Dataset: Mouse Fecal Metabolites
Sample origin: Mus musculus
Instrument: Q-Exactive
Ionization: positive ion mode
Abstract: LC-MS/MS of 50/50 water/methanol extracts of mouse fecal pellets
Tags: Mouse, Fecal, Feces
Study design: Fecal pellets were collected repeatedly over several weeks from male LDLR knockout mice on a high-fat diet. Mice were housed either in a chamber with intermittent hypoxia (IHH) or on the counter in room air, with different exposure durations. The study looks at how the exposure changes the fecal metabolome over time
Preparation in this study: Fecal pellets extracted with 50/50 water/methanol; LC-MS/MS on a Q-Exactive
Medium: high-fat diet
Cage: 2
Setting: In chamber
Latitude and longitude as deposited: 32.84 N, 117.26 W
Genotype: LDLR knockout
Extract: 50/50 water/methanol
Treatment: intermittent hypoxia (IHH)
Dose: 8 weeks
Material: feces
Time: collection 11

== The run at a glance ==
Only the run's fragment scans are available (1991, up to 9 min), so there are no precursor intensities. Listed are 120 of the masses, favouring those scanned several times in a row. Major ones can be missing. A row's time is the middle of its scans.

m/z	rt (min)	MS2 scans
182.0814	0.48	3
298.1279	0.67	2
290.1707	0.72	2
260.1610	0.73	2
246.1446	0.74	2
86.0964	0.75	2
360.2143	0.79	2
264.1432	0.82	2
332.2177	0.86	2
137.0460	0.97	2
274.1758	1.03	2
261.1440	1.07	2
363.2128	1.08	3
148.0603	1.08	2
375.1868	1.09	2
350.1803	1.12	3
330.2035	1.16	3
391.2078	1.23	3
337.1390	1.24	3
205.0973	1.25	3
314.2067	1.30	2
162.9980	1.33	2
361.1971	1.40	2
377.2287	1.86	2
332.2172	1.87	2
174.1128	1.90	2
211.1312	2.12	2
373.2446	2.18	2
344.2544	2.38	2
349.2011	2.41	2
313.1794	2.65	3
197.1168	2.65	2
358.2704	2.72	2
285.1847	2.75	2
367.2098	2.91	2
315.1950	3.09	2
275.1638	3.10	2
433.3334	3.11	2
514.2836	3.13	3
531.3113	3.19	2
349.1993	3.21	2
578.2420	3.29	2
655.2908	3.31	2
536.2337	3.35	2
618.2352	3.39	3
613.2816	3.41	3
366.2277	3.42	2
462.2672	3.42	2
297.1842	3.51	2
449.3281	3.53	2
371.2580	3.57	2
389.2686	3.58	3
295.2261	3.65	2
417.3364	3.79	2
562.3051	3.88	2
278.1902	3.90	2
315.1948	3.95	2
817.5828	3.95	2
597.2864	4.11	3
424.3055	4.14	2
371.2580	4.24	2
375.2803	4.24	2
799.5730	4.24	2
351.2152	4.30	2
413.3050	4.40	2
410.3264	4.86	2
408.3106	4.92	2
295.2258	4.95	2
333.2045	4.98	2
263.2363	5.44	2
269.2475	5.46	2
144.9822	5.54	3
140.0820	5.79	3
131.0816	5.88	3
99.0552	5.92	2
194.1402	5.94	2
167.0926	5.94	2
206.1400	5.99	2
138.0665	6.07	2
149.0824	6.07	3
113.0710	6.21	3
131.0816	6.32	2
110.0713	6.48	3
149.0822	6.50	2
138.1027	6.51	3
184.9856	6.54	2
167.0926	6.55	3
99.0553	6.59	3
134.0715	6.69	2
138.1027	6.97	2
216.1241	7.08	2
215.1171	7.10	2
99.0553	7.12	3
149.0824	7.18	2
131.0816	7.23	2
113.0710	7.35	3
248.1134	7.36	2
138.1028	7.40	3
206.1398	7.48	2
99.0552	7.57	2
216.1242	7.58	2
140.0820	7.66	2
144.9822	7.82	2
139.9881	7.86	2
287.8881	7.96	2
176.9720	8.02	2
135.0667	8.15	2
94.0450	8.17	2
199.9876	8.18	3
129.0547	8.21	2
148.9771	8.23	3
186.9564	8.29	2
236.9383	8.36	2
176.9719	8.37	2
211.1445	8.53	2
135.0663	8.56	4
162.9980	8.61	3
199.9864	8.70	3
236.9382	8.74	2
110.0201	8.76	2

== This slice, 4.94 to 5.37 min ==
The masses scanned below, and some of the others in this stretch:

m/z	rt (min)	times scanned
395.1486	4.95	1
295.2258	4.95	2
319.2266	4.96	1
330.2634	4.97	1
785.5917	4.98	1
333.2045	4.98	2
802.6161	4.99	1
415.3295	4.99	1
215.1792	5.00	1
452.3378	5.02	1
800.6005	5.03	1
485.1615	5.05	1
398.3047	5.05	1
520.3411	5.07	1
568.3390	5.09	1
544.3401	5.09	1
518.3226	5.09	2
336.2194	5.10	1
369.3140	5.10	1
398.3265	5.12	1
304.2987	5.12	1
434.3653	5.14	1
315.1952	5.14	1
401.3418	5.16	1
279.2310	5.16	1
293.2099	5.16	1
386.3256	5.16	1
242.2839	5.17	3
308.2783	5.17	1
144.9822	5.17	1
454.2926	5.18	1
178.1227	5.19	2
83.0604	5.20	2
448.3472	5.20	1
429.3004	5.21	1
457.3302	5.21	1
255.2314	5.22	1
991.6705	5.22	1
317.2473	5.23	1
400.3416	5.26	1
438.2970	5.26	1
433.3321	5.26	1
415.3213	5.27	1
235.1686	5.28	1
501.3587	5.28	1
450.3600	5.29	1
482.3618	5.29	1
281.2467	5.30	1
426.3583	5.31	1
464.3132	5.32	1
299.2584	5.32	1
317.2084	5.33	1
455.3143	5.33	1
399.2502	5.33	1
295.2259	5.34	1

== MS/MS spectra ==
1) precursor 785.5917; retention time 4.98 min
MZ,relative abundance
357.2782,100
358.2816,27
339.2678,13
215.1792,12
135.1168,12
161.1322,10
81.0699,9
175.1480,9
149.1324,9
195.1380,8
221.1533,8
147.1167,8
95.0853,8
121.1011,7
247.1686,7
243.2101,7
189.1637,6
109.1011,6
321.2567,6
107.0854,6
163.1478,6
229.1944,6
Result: The ion is C48H81O8+.
Annotated peaks:
m/z 357.2782 C24H37O2+
m/z 339.2678 C24H35O+
m/z 321.2567 C24H33+
m/z 247.1686 C16H23O2+
m/z 243.2101 C18H27+
m/z 229.1944 C17H25+
m/z 221.1533 C14H21O2+
m/z 215.1792 C16H23+
m/z 195.1380 C12H19O2+
m/z 189.1637 C14H21+
m/z 175.1480 C13H19+
m/z 163.1478 C12H19+
m/z 161.1322 C12H17+
m/z 149.1324 C11H17+
m/z 147.1167 C11H15+
m/z 135.1168 C10H15+
m/z 121.1011 C9H13+
m/z 109.1011 C8H13+
m/z 107.0854 C8H11+
m/z 95.0853 C7H11+
m/z 81.0699 C6H9+

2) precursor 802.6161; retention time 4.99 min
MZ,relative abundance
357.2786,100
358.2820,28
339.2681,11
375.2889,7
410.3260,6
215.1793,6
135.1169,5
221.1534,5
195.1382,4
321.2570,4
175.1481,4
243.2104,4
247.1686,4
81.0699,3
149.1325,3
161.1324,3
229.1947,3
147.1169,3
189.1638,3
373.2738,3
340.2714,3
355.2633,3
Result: The ion is C48H84NO8+. Another ion of the same compound would help confirm this.
Annotated peaks:
m/z 410.3260 C24H44NO4+
m/z 375.2889 C24H39O3+
m/z 357.2786 C24H37O2+
m/z 339.2681 C24H35O+
m/z 221.1534 C14H21O2+
m/z 215.1793 C16H23+
m/z 195.1382 C12H19O2+
m/z 135.1169 C10H15+

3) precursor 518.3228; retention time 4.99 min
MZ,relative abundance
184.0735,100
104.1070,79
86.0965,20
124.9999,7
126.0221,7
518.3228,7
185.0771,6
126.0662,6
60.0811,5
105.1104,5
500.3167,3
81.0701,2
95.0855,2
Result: LPC 18:3, C26H48NO7P, [M+H]+; lysophosphatidylcholine by its class-specific fragments. The chain is known only by its carbons and double bonds.
Annotated peaks:
m/z 518.3228 C26H49NO7P+ precursor
m/z 184.0735 C5H15NO4P+
m/z 124.9999 C2H6O4P+
m/z 104.1070 C5H14NO+
m/z 86.0965 C5H12N+
m/z 60.0811 C3H10N+

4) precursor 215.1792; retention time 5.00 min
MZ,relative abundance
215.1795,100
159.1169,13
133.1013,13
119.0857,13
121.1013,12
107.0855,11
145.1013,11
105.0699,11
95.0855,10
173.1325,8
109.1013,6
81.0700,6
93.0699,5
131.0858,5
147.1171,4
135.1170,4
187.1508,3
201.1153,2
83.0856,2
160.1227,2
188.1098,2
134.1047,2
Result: The ion is C16H23+.
Annotated peaks:
m/z 215.1795 C16H23+ precursor
m/z 173.1325 C13H17+ (C3H6 lost)
m/z 159.1169 C12H15+ (C4H8 lost)
m/z 147.1171 C11H15+ (C5H8 lost)
m/z 145.1013 C11H13+ (C5H10 lost)
m/z 135.1170 C10H15+ (C6H8 lost)
m/z 133.1013 C10H13+ (C6H10 lost)
m/z 131.0858 C10H11+ (C6H12 lost)
m/z 121.1013 C9H13+ (C7H10 lost)
m/z 119.0857 C9H11+ (C7H12 lost)
m/z 109.1013 C8H13+
m/z 107.0855 C8H11+
m/z 105.0699 C8H9+
m/z 95.0855 C7H11+
m/z 93.0699 C7H9+
m/z 83.0856 C6H11+
m/z 81.0700 C6H9+

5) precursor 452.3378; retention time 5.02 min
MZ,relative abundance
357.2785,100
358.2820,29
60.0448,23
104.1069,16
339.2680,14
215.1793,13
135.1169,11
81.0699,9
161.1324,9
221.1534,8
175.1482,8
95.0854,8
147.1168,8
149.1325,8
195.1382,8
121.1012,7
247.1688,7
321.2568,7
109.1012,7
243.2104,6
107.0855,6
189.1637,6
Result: The ion is C26H46NO5+. Class: Steroids and steroid derivatives.
Annotated peaks:
m/z 357.2785 C24H37O2+
m/z 339.2680 C24H35O+
m/z 321.2568 C24H33+
m/z 247.1688 C16H23O2+
m/z 243.2104 C18H27+
m/z 221.1534 C14H21O2+
m/z 215.1793 C16H23+
m/z 195.1382 C12H19O2+
m/z 189.1637 C14H21+
m/z 175.1482 C13H19+
m/z 161.1324 C12H17+
m/z 149.1325 C11H17+
m/z 147.1168 C11H15+
m/z 135.1169 C10H15+
m/z 121.1012 C9H13+
m/z 109.1012 C8H13+
m/z 107.0855 C8H11+
m/z 95.0854 C7H11+
m/z 81.0699 C6H9+

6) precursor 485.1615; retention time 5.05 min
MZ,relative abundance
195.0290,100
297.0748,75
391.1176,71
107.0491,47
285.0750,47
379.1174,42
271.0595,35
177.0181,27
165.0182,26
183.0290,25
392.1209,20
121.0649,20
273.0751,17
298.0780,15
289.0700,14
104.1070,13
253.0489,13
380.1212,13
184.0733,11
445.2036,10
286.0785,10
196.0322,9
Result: C29H25O7+; most likely C29H24O7 as [M+H]+. No structure assigned. Class: Diarylheptanoids.
Annotated peaks:
m/z 391.1176 C23H19O6+ (C6H6O lost)
m/z 379.1174 C22H19O6+
m/z 297.0748 C17H13O5+
m/z 289.0700 C15H13O6+
m/z 285.0750 C16H13O5+
m/z 273.0751 C15H13O5+
m/z 271.0595 C15H11O5+
m/z 253.0489 C15H9O4+
m/z 195.0290 C9H7O5+
m/z 183.0290 C8H7O5+
m/z 177.0181 C9H5O4+
m/z 165.0182 C8H5O4+
m/z 121.0649 C8H9O+
m/z 107.0491 C7H7O+

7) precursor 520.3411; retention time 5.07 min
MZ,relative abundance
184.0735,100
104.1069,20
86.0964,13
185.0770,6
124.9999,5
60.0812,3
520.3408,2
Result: LPC 18:2, C26H50NO7P, [M+H]+; lysophosphatidylcholine by its class-specific fragments. Double-bond position and branching are not determined.
Annotated peaks:
m/z 520.3408 C26H51NO7P+ precursor
m/z 184.0735 C5H15NO4P+
m/z 124.9999 C2H6O4P+
m/z 104.1069 C5H14NO+
m/z 86.0964 C5H12N+

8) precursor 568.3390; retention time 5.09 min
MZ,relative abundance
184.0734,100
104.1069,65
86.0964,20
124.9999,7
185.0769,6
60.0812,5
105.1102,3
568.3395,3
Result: LPC 22:6, C30H50NO7P, [M+H]+; lysophosphatidylcholine by its class-specific fragments. Double-bond position and branching are not determined.
Annotated peaks:
m/z 568.3395 C30H51NO7P+ precursor
m/z 184.0734 C5H15NO4P+
m/z 124.9999 C2H6O4P+
m/z 104.1069 C5H14NO+
m/z 86.0964 C5H12N+
m/z 60.0812 C3H10N+

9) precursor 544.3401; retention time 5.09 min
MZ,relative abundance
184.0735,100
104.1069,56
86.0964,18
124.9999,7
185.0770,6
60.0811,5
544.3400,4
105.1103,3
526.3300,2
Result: LPC 20:4, C28H50NO7P, [M+H]+; lysophosphatidylcholine by its class-specific fragments.
Annotated peaks:
m/z 544.3400 C28H51NO7P+ precursor
m/z 184.0735 C5H15NO4P+
m/z 124.9999 C2H6O4P+
m/z 104.1069 C5H14NO+
m/z 86.0964 C5H12N+
m/z 60.0811 C3H10N+

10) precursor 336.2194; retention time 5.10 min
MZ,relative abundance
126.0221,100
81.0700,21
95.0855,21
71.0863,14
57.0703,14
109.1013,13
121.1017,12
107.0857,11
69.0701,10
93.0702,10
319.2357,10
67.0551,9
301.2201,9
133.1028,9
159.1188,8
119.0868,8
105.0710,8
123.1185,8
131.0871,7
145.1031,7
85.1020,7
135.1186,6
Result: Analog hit: FA 14:1 amide of taurine | [M+H]+ | delta +2.0157 | +H2. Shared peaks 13, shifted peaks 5. Likely C16H33NO4S, observed as [M+H]+. The scaffold is a hypothesis.
Annotated peaks:
m/z 126.0221 C2H8NO3S+
m/z 121.1017 C9H13+
m/z 109.1013 C8H13+
m/z 107.0857 C8H11+
m/z 95.0855 C7H11+
m/z 93.0702 C7H9+
m/z 85.1020 C6H13+
m/z 81.0700 C6H9+
m/z 71.0863 C5H11+
m/z 69.0701 C5H9+
m/z 67.0551 C5H7+
m/z 57.0703 C4H9+

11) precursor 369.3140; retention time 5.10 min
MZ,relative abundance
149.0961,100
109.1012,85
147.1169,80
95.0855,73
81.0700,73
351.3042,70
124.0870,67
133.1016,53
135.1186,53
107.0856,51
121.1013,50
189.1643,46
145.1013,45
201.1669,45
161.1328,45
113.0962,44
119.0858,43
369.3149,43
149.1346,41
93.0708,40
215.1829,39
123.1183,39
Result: The ion is C26H41O+. Class: Steroids and steroid derivatives.
Annotated peaks:
m/z 369.3149 C26H41O+ precursor
m/z 351.3042 C26H39+ (H2O lost)
m/z 189.1643 C14H21+
m/z 161.1328 C12H17+
m/z 149.0961 C10H13O+
m/z 147.1169 C11H15+
m/z 145.1013 C11H13+
m/z 133.1016 C10H13+
m/z 121.1013 C9H13+
m/z 119.0858 C9H11+
m/z 113.0962 C7H13O+
m/z 109.1012 C8H13+
m/z 107.0856 C8H11+
m/z 95.0855 C7H11+
m/z 93.0708 C7H9+
m/z 81.0700 C6H9+

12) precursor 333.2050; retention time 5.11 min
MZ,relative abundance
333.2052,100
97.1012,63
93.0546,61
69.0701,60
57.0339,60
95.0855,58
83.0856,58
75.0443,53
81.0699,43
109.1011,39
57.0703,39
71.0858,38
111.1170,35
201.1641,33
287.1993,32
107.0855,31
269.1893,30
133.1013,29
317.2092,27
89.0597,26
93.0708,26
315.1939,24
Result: The ion is C20H29O4+.
Annotated peaks:
m/z 333.2052 C20H29O4+ precursor
m/z 315.1939 C20H27O3+ (H2O lost)
m/z 287.1993 C19H27O2+ (CH2O2 lost)
m/z 269.1893 C19H25O+ (CH2O2 + H2O lost)
m/z 201.1641 C15H21+
m/z 133.1013 C10H13+
m/z 111.1170 C8H15+
m/z 109.1011 C8H13+
m/z 107.0855 C8H11+
m/z 97.1012 C7H13+
m/z 95.0855 C7H11+
m/z 93.0708 C7H9+
m/z 93.0546 C3H9O3+
m/z 83.0856 C6H11+
m/z 81.0699 C6H9+
m/z 75.0443 C3H7O2+
m/z 71.0858 C5H11+
m/z 69.0701 C5H9+
m/z 57.0703 C4H9+
m/z 57.0339 C3H5O+

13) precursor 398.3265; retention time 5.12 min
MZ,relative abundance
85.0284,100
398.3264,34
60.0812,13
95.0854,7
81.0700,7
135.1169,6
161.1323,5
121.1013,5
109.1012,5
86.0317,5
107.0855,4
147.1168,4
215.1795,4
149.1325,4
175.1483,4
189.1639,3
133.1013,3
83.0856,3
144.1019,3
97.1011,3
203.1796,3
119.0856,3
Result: acylcarnitine; CAR 16:1; C23H43NO4; [M+H]+. Double-bond position and branching are not determined.
Annotated peaks:
m/z 398.3264 C23H44NO4+ precursor
m/z 215.1795 C16H23+
m/z 161.1323 C12H17+
m/z 149.1325 C11H17+
m/z 147.1168 C11H15+
m/z 135.1169 C10H15+
m/z 121.1013 C9H13+
m/z 109.1012 C8H13+
m/z 107.0855 C8H11+
m/z 95.0854 C7H11+
m/z 85.0284 C4H5O2+
m/z 81.0700 C6H9+
m/z 60.0812 C3H10N+

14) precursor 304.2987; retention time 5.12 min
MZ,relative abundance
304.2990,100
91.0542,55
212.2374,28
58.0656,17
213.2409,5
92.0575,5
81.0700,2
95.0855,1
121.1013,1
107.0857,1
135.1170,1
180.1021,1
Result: Benzododecinium, CCCCCCCCCCCC[N+](C)(C)Cc1ccccc1 or a close isomer (C21H38N, [M]+).
Annotated peaks:
m/z 304.2990 C21H38N+ precursor
m/z 212.2374 C14H30N+ (C7H8 lost)
m/z 91.0542 C7H7+
m/z 58.0656 C3H8N+

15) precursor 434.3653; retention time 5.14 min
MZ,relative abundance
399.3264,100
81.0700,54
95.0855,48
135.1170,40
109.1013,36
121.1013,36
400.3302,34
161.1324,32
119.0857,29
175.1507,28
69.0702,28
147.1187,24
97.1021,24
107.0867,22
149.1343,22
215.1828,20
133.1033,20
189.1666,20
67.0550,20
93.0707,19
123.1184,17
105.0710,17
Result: The ion is C27H48NO3+. Class: Steroids and steroid derivatives.
Annotated peaks:
m/z 399.3264 C27H43O2+ (H2O + NH3 lost)
m/z 161.1324 C12H17+
m/z 135.1170 C10H15+
m/z 121.1013 C9H13+
m/z 119.0857 C9H11+
m/z 109.1013 C8H13+
m/z 97.1021 C7H13+
m/z 95.0855 C7H11+
m/z 93.0707 C7H9+
m/z 81.0700 C6H9+
m/z 69.0702 C5H9+
m/z 67.0550 C5H7+

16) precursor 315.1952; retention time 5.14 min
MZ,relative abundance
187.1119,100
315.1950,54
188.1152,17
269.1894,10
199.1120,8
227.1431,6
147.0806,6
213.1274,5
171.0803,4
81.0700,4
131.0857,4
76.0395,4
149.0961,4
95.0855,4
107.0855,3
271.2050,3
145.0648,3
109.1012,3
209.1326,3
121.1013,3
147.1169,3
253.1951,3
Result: [M+H]+, C20H26O3, CC(C)c1ccc2c(c1)C(=O)CC1C(C)(C(=O)O)CCCC21C, 1,4a-dimethyl-9-oxo-7-propan-2-yl-3,4,10,10a-tetrahydro-2H-phenanthrene-1-carboxylic acid [level 2]. Belongs to Prenol lipids.
Annotated peaks:
m/z 315.1950 C20H27O3+ precursor
m/z 271.2050 C19H27O+ (CO2 lost)
m/z 269.1894 C19H25O+ (CH2O2 lost)
m/z 253.1951 C19H25+ (CH2O3 lost)
m/z 227.1431 C16H19O+ (C4H8O2 lost)
m/z 213.1274 C15H17O+
m/z 209.1326 C16H17+
m/z 199.1120 C14H15O+
m/z 187.1119 C13H15O+
m/z 171.0803 C12H11O+
m/z 147.1169 C11H15+
m/z 147.0806 C10H11O+
m/z 145.0648 C10H9O+
m/z 131.0857 C10H11+
m/z 107.0855 C8H11+

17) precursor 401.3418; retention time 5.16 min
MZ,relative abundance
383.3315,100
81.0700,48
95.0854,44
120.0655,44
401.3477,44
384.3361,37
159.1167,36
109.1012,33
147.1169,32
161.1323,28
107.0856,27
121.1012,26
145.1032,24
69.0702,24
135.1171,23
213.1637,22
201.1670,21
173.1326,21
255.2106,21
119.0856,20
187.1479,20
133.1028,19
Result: The ion is C27H45O2+. Class: Steroids and steroid derivatives.
Annotated peaks:
m/z 383.3315 C27H43O+ (H2O lost)
m/z 255.2106 C19H27+
m/z 213.1637 C16H21+
m/z 187.1479 C14H19+
m/z 173.1326 C13H17+
m/z 161.1323 C12H17+
m/z 159.1167 C12H15+
m/z 147.1169 C11H15+
m/z 135.1171 C10H15+
m/z 121.1012 C9H13+
m/z 119.0856 C9H11+
m/z 109.1012 C8H13+
m/z 107.0856 C8H11+
m/z 95.0854 C7H11+
m/z 81.0700 C6H9+
m/z 69.0702 C5H9+

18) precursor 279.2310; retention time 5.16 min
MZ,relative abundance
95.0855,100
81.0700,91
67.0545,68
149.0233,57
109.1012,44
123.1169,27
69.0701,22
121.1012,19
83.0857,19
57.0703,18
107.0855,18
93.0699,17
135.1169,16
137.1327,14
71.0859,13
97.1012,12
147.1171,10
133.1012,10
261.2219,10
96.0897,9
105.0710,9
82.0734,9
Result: The ion is C18H31O2+. Class: Fatty Acyls.
Annotated peaks:
m/z 261.2219 C18H29O+ (H2O lost)
m/z 147.1171 C11H15+
m/z 137.1327 C10H17+
m/z 135.1169 C10H15+
m/z 133.1012 C10H13+
m/z 123.1169 C9H15+
m/z 121.1012 C9H13+
m/z 109.1012 C8H13+
m/z 107.0855 C8H11+
m/z 97.1012 C7H13+
m/z 95.0855 C7H11+
m/z 93.0699 C7H9+
m/z 83.0857 C6H11+
m/z 81.0700 C6H9+
m/z 71.0859 C5H11+
m/z 69.0701 C5H9+
m/z 67.0545 C5H7+
m/z 57.0703 C4H9+

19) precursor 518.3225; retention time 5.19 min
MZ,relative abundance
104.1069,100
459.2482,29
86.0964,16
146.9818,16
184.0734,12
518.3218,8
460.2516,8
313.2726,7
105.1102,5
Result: C24H50NO7P, seen as [M+Na]+: LPC 16:0. The spectrum gives chain length, not branching or attachment site. Class: lysophosphatidylcholine.
Annotated peaks:
m/z 518.3218 C24H50NNaO7P+ precursor
m/z 459.2482 C21H41NaO7P+ (C3H9N lost)
m/z 313.2726 C19H37O3+
m/z 146.9818 C2H5NaO4P+
m/z 104.1069 C5H14NO+
m/z 86.0964 C5H12N+

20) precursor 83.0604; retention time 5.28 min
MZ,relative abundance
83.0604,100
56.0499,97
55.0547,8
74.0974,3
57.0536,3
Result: The ion is C4H7N2+. Possibly formed in the source.
Annotated peaks:
m/z 83.0604 C4H7N2+ precursor
m/z 56.0499 C3H6N+ (HCN lost)

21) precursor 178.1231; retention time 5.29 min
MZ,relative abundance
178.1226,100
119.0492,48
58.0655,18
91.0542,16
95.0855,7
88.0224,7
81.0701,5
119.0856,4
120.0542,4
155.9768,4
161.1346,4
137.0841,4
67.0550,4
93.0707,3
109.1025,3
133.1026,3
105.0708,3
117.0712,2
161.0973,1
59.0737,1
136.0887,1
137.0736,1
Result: The ion is C11H16NO+.
Structure candidates for C11H16NO [M]+, most likely first:
0.27 (3-formylphenyl)methyl-trimethylazanium, C[N+](C)(C)Cc1cccc(C=O)c1
0.27 (2-formylphenyl)methyl-trimethylazanium, C[N+](C)(C)Cc1ccccc1C=O
0.16 trimethyl(phenacyl)azanium, C[N+](C)(C)CC(=O)c1ccccc1
0.04 (4-formylphenyl)methyl-trimethylazanium, C[N+](C)(C)Cc1ccc(C=O)cc1
0.26 none of these
Annotated peaks:
m/z 178.1226 C11H16NO+ precursor
m/z 119.0856 C9H11+ (C2H5NO lost)
m/z 119.0492 C8H7O+ (C3H9N lost)
m/z 105.0708 C8H9+ (C3H7NO lost)
m/z 95.0855 C7H11+ (C4H5NO lost)
m/z 93.0707 C7H9+ (C4H7NO lost)
m/z 91.0542 C7H7+ (C4H9NO lost)
m/z 81.0701 C6H9+ (C5H7NO lost)
m/z 67.0550 C5H7+
m/z 58.0655 C3H8N+

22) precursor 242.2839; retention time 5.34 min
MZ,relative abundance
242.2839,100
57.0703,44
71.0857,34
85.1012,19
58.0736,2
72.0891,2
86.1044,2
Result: The ion is C16H36N+. Class: Organonitrogen compounds.
Annotated peaks:
m/z 242.2839 C16H36N+ precursor
m/z 85.1012 C6H13+
m/z 71.0857 C5H11+
m/z 57.0703 C4H9+

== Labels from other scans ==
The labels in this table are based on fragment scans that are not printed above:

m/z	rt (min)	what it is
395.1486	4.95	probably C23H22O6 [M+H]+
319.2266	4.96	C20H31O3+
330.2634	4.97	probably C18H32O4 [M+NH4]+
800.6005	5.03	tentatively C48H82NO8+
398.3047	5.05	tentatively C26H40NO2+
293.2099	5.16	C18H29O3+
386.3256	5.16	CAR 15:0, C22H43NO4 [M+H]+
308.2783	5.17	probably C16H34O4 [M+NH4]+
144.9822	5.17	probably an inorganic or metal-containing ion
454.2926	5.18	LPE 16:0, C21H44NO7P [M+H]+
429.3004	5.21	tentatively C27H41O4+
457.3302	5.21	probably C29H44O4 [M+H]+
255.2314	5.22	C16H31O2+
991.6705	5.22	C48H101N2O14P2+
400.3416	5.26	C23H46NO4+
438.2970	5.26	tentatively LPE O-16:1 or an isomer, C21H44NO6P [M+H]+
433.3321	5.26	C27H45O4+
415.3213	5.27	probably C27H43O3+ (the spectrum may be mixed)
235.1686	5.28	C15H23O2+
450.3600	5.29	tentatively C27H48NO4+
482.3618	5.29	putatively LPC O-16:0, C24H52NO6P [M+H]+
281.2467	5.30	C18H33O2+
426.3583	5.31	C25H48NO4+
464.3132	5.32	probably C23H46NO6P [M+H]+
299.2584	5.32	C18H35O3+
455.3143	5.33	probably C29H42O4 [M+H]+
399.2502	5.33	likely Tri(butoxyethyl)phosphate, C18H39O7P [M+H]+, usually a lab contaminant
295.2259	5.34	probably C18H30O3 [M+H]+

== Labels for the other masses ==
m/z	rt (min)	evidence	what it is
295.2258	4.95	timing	probably [M+H-H2O]+ of the molecule that gives 330.2634 (C18H32O4)
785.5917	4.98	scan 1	C48H81O8+
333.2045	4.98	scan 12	C20H29O4+
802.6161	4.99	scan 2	probably C48H84NO8+
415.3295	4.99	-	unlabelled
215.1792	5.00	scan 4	C16H23+
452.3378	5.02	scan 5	C26H46NO5+
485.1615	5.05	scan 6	probably C29H24O7 [M+H]+
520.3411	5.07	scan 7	LPC 18:2, C26H50NO7P [M+H]+
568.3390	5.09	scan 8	LPC 22:6, C30H50NO7P [M+H]+
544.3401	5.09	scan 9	LPC 20:4, C28H50NO7P [M+H]+
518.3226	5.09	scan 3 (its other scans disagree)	LPC 18:3, C26H48NO7P [M+H]+
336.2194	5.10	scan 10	probably C16H33NO4S [M+H]+
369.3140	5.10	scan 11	C26H41O+
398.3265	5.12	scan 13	CAR 16:1, C23H43NO4 [M+H]+
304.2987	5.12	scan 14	Benzododecinium or an isomer, C21H38N [M]+, usually a lab contaminant
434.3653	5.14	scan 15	C27H48NO3+
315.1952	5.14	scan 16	putatively 1,4a-dimethyl-9-oxo-7-propan-2-yl-3,4,10,10a-tetrahydro-2H-phenanthrene-1-carboxylic acid, C20H26O3 [M+H]+
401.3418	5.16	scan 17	C27H45O2+
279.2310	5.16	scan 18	C18H31O2+
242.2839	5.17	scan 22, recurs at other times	C16H36N+ (perhaps background, or a peak's tail)
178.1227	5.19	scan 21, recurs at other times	C11H16NO+ (perhaps background, or a peak's tail)
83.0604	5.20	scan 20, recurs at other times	C4H7N2+ (perhaps background, or a peak's tail)
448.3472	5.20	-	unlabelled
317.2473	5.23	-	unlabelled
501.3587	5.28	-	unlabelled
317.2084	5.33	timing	probably [M+Na]+ of the molecule that gives 295.2259 (C18H30O3)

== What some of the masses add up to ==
- At 4.97 min, 2 masses probably come from one molecule, C18H32O4: 330.2634 [M+NH4]+ and 295.2258 [M+H-H2O]+.
- At 5.34 min, 2 masses probably come from one molecule, C18H30O3: 295.2259 [M+H]+ and 317.2084 [M+Na]+.